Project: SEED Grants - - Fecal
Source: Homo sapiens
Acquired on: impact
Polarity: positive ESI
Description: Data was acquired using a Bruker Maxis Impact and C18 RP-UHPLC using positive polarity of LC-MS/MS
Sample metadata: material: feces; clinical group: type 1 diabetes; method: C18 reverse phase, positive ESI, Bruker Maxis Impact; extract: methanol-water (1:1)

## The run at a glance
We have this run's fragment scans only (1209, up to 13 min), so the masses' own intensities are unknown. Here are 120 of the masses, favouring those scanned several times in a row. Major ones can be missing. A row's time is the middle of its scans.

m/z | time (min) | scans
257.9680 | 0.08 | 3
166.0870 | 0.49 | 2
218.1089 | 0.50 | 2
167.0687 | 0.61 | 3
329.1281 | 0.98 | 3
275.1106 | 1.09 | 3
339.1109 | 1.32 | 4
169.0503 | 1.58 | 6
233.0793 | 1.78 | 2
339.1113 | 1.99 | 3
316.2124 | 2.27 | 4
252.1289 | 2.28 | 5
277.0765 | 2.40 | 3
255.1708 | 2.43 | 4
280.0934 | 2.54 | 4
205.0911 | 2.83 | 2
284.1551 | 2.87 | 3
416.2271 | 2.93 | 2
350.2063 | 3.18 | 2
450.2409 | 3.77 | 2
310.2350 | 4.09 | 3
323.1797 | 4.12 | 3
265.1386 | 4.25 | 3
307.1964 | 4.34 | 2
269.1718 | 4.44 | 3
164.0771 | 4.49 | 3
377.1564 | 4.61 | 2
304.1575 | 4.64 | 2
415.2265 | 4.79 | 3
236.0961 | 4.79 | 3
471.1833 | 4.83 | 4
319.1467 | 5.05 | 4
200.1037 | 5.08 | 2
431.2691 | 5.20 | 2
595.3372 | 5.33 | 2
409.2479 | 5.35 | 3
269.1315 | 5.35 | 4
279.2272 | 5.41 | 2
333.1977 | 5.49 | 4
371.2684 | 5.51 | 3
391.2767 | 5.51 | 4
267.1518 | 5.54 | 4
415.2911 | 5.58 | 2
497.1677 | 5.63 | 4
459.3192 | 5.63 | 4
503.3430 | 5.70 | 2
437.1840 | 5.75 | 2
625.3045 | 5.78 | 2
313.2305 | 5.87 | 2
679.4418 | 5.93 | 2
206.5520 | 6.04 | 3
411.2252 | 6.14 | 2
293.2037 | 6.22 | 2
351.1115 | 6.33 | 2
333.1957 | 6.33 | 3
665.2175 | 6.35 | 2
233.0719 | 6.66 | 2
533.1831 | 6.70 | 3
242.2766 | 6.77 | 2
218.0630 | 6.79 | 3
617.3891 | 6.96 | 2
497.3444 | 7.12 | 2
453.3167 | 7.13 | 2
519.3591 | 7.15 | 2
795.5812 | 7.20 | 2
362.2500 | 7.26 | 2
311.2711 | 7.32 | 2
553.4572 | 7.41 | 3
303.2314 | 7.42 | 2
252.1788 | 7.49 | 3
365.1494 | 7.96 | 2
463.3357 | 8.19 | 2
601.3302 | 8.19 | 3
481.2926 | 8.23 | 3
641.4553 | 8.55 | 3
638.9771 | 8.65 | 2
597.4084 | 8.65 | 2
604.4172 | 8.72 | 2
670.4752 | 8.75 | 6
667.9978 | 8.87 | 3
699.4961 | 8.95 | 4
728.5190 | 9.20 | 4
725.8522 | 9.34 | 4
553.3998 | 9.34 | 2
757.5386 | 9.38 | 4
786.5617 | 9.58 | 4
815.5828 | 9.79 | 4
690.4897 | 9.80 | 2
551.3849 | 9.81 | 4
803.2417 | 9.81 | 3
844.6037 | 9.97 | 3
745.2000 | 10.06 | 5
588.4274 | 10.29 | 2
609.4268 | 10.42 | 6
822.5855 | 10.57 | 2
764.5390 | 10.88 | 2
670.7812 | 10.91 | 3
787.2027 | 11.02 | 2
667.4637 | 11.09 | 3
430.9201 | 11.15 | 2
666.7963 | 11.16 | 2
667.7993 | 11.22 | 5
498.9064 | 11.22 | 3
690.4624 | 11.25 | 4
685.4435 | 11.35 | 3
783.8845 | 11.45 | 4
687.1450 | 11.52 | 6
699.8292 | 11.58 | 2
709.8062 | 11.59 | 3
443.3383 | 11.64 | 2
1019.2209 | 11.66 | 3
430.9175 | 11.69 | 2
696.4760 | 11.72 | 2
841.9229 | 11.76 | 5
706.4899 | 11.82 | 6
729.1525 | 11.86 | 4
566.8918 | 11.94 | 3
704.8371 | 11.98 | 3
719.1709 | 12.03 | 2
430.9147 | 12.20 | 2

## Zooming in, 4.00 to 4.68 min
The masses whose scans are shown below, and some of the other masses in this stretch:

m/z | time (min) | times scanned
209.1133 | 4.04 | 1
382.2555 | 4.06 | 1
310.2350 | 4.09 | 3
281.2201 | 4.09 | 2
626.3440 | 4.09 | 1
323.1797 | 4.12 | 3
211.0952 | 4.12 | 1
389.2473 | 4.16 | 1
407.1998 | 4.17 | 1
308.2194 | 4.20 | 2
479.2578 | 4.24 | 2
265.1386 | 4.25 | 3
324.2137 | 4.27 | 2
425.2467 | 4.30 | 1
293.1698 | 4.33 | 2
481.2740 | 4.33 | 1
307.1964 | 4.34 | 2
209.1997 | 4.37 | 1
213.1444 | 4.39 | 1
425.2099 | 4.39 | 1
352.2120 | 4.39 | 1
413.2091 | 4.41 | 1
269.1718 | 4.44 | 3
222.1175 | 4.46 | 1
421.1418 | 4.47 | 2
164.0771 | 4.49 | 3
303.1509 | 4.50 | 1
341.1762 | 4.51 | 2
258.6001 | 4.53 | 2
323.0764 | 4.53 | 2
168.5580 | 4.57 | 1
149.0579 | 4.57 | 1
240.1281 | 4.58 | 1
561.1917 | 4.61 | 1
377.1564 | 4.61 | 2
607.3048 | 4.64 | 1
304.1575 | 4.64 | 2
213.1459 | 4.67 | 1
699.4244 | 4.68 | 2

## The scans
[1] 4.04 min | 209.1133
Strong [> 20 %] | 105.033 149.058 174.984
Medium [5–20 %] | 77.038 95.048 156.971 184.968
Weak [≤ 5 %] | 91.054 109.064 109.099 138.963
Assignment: Best ion formula, uncertain: C10H18NaO3+. This spectrum alone may not be enough to confirm it.

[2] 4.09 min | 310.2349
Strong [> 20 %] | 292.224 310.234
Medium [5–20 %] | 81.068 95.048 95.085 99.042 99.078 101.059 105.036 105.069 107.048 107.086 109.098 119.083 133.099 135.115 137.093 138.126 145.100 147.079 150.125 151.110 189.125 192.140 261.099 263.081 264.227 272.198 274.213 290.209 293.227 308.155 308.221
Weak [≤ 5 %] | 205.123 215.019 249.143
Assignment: Best ion formula, uncertain: C18H32NO3+. This scan alone may not settle the call. Estimated probability 0.85.
Fragment ions: 81.068 = C6H9+; 95.048 = C6H7O+; 95.085 = C7H11+; 101.059 = C5H9O2+; 105.069 = C8H9+; 107.048 = C7H7O+; 107.086 = C8H11+; 135.115 = C10H15+; 138.126 = C9H16N+; 145.100 = C11H13+; 147.079 = C10H11O+; 192.140 = C12H18NO+; 292.224 = C18H30NO2+ (H2O lost)

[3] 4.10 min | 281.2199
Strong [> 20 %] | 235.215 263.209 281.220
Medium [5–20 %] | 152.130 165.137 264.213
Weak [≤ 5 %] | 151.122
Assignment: Best ion formula, uncertain: C16H29N2O2+. Estimated probability 0.50.
Fragment ions: 165.137 = C10H17N2+; 235.215 = C15H27N2+ (CH2O2 lost); 263.209 = C16H27N2O+ (H2O lost); 281.220 = C16H29N2O2+ (precursor)

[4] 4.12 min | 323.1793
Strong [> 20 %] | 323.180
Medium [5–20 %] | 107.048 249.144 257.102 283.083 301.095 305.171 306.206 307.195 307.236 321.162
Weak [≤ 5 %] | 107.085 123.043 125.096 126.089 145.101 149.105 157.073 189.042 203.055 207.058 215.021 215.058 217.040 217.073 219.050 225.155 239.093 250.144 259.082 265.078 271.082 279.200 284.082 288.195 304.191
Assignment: Best ion formula, uncertain: C16H28NaO5+. This scan alone may not settle the call.

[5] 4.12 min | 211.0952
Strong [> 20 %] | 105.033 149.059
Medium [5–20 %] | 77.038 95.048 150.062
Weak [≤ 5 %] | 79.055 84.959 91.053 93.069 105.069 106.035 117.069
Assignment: Tentatively 2-(2-Hydroxyethoxy)ethyl benzoate, O=C(OCCOCCO)c1ccccc1 (C11H14O4, [M+H]+). Estimated probability 0.60. Likely class: Benzene and substituted derivatives. This scan alone may not settle the call.
Candidates for C11H14O4 [M+H]+, with the chance of each: 2-(2-Hydroxyethoxy)ethyl benzoate, O=C(OCCOCCO)c1ccccc1 0.60; none of these 0.40
Fragment ions: 77.038 = C6H5+; 95.048 = C6H7O+; 105.033 = C7H5O+; 149.059 = C9H9O2+ (C2H6O2 lost)

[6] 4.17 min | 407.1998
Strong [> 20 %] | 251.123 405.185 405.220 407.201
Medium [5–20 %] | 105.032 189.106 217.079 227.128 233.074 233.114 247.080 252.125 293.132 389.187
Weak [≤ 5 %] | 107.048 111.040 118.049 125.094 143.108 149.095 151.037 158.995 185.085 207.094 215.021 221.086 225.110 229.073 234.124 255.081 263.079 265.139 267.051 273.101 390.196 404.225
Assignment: Best ion formula, uncertain: C20H32NaO7+. This scan alone may not settle the call.

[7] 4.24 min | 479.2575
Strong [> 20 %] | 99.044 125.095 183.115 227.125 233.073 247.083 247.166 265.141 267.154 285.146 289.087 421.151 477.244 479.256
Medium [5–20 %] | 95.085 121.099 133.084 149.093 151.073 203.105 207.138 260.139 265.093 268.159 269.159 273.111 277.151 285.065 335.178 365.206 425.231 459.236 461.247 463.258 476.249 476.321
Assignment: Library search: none. Tentative formulas, best first: C21H39N2O10+ 0.09. Precursor loses H2O to 461.247.

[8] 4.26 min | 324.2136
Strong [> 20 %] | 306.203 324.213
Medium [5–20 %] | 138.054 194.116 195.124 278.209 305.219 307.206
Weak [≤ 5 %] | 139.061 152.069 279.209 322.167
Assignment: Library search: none. Tentative formulas, best first: C13H30N3O6+ 0.39. Precursor loses H2O to 306.203, CH2O2 to 278.209.

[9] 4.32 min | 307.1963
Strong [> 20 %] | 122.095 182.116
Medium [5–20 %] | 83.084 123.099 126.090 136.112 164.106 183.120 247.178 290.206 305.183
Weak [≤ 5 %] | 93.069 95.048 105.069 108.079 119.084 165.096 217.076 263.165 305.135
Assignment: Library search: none. No formula scored well. Precursor loses C2H4O2 to 247.178. By mass alone: 83.084 C6H11+.

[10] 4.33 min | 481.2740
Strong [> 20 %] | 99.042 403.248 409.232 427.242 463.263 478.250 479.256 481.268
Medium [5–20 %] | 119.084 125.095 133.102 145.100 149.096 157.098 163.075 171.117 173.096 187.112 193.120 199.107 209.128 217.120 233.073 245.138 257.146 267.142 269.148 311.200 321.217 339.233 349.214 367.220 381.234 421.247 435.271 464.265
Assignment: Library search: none. No formula scored well. Precursor loses H2O to 463.263, CH2O2 to 435.271, 3 H2O to 427.242.

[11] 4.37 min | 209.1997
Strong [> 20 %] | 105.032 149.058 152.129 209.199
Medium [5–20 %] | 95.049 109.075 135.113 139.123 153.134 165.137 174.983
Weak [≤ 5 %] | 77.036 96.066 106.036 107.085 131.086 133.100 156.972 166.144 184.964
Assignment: The ion is C13H25N2+. This scan alone may not settle the call. Much of the strong signal is not assigned to this ion.

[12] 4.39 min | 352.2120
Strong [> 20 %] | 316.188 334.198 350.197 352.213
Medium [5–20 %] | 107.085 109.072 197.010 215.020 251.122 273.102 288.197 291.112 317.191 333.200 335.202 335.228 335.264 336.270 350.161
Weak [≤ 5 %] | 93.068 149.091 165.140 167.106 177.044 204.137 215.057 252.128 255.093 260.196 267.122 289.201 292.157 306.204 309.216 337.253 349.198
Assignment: Best ion formula, uncertain: C17H31NNaO5+. Another ion of the same compound would help confirm this. Estimated probability 0.59.
Fragment ions: 204.137 = C11H19NNaO+; 267.122 = C12H20NaO5+ (C5H11N lost); 288.197 = C16H27NNaO2+ (CH2O2 + H2O lost); 306.204 = C16H29NNaO3+ (CH2O2 lost); 334.198 = C17H29NNaO4+ (H2O lost); 352.213 = C17H31NNaO5+ (precursor)

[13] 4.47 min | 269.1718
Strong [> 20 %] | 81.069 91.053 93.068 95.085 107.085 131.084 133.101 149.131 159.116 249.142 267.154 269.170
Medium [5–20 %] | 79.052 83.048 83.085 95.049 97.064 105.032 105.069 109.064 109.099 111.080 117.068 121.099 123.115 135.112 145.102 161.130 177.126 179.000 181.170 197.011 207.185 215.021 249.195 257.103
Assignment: Best ion formula, uncertain: C15H25O4+. This scan alone may not settle the call.

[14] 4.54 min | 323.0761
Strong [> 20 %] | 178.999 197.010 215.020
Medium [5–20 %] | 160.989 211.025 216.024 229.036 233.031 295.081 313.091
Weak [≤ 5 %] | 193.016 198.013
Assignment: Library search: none. Tentative formulas, best first: C9H16N4O7P+ 0.46.

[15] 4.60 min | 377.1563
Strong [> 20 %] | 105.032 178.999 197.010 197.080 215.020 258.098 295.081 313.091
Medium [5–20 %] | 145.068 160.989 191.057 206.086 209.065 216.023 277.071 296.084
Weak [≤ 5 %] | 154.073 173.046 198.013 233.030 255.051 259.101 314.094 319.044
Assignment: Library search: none. Tentative formulas, best first: C15H25N2O9+ 0.36; C16H29N2O4S2+ 0.14.

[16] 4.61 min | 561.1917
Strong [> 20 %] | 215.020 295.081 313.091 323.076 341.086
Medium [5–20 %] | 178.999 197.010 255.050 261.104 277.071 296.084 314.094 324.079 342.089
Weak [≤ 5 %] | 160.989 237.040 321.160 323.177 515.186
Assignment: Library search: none. Tentative formulas, best first: C23H33N2O14+ 0.35; C27H33N2O9S+ 0.18.

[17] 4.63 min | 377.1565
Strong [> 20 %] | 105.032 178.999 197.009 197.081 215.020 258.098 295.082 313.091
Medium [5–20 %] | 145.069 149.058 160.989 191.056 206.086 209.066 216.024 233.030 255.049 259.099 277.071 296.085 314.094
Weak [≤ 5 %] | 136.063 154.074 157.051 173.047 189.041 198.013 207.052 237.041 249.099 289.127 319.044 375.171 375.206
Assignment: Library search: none. Tentative formulas, best first: C16H29N2O4S2+ 0.11.

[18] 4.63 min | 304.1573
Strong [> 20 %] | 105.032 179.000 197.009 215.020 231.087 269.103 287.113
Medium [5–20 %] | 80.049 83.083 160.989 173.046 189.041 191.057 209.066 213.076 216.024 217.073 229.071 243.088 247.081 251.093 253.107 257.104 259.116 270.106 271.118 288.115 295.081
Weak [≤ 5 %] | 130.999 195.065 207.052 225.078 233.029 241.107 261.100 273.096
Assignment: Likely calcium adduct ion: CaC16H26NO2+. Estimated probability 0.56.

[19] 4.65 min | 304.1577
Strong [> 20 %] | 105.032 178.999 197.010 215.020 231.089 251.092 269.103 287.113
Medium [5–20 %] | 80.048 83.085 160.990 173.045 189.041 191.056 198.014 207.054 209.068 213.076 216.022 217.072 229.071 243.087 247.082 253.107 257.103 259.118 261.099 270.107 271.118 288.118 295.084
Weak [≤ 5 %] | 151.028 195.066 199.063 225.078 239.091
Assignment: Likely calcium adduct ion: CaC16H26NO2+. Estimated probability 0.56.

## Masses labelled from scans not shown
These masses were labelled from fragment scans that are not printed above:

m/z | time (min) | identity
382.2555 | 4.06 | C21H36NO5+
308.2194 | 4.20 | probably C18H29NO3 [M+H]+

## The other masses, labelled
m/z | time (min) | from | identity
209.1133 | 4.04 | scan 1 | tentatively C10H18NaO3+
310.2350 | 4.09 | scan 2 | tentatively C18H32NO3+
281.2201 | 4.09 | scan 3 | tentatively C16H29N2O2+
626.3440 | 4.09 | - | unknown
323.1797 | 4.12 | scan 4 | tentatively C16H28NaO5+
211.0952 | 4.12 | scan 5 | tentatively 2-(2-Hydroxyethoxy)ethyl benzoate, C11H14O4 [M+H]+, usually a lab contaminant
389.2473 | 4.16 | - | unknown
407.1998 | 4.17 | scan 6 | tentatively C20H32NaO7+
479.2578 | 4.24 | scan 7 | unknown
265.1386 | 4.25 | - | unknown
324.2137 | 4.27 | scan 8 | unknown
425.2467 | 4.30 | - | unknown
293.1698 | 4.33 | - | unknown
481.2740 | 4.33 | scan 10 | unknown
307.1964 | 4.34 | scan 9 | unknown
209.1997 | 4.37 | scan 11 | probably C13H25N2+ (the spectrum may be mixed)
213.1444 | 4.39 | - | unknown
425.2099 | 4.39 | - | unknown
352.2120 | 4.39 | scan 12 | tentatively C17H31NNaO5+
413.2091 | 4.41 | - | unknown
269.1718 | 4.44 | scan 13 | tentatively C15H25O4+
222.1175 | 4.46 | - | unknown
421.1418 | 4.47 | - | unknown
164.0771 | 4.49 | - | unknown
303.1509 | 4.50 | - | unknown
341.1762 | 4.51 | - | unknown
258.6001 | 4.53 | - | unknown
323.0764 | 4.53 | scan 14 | unknown
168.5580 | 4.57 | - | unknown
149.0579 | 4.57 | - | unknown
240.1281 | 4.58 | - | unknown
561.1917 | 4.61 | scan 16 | unknown
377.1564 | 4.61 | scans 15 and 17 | unknown
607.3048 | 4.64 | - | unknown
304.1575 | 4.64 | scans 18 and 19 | probably a calcium adduct ion
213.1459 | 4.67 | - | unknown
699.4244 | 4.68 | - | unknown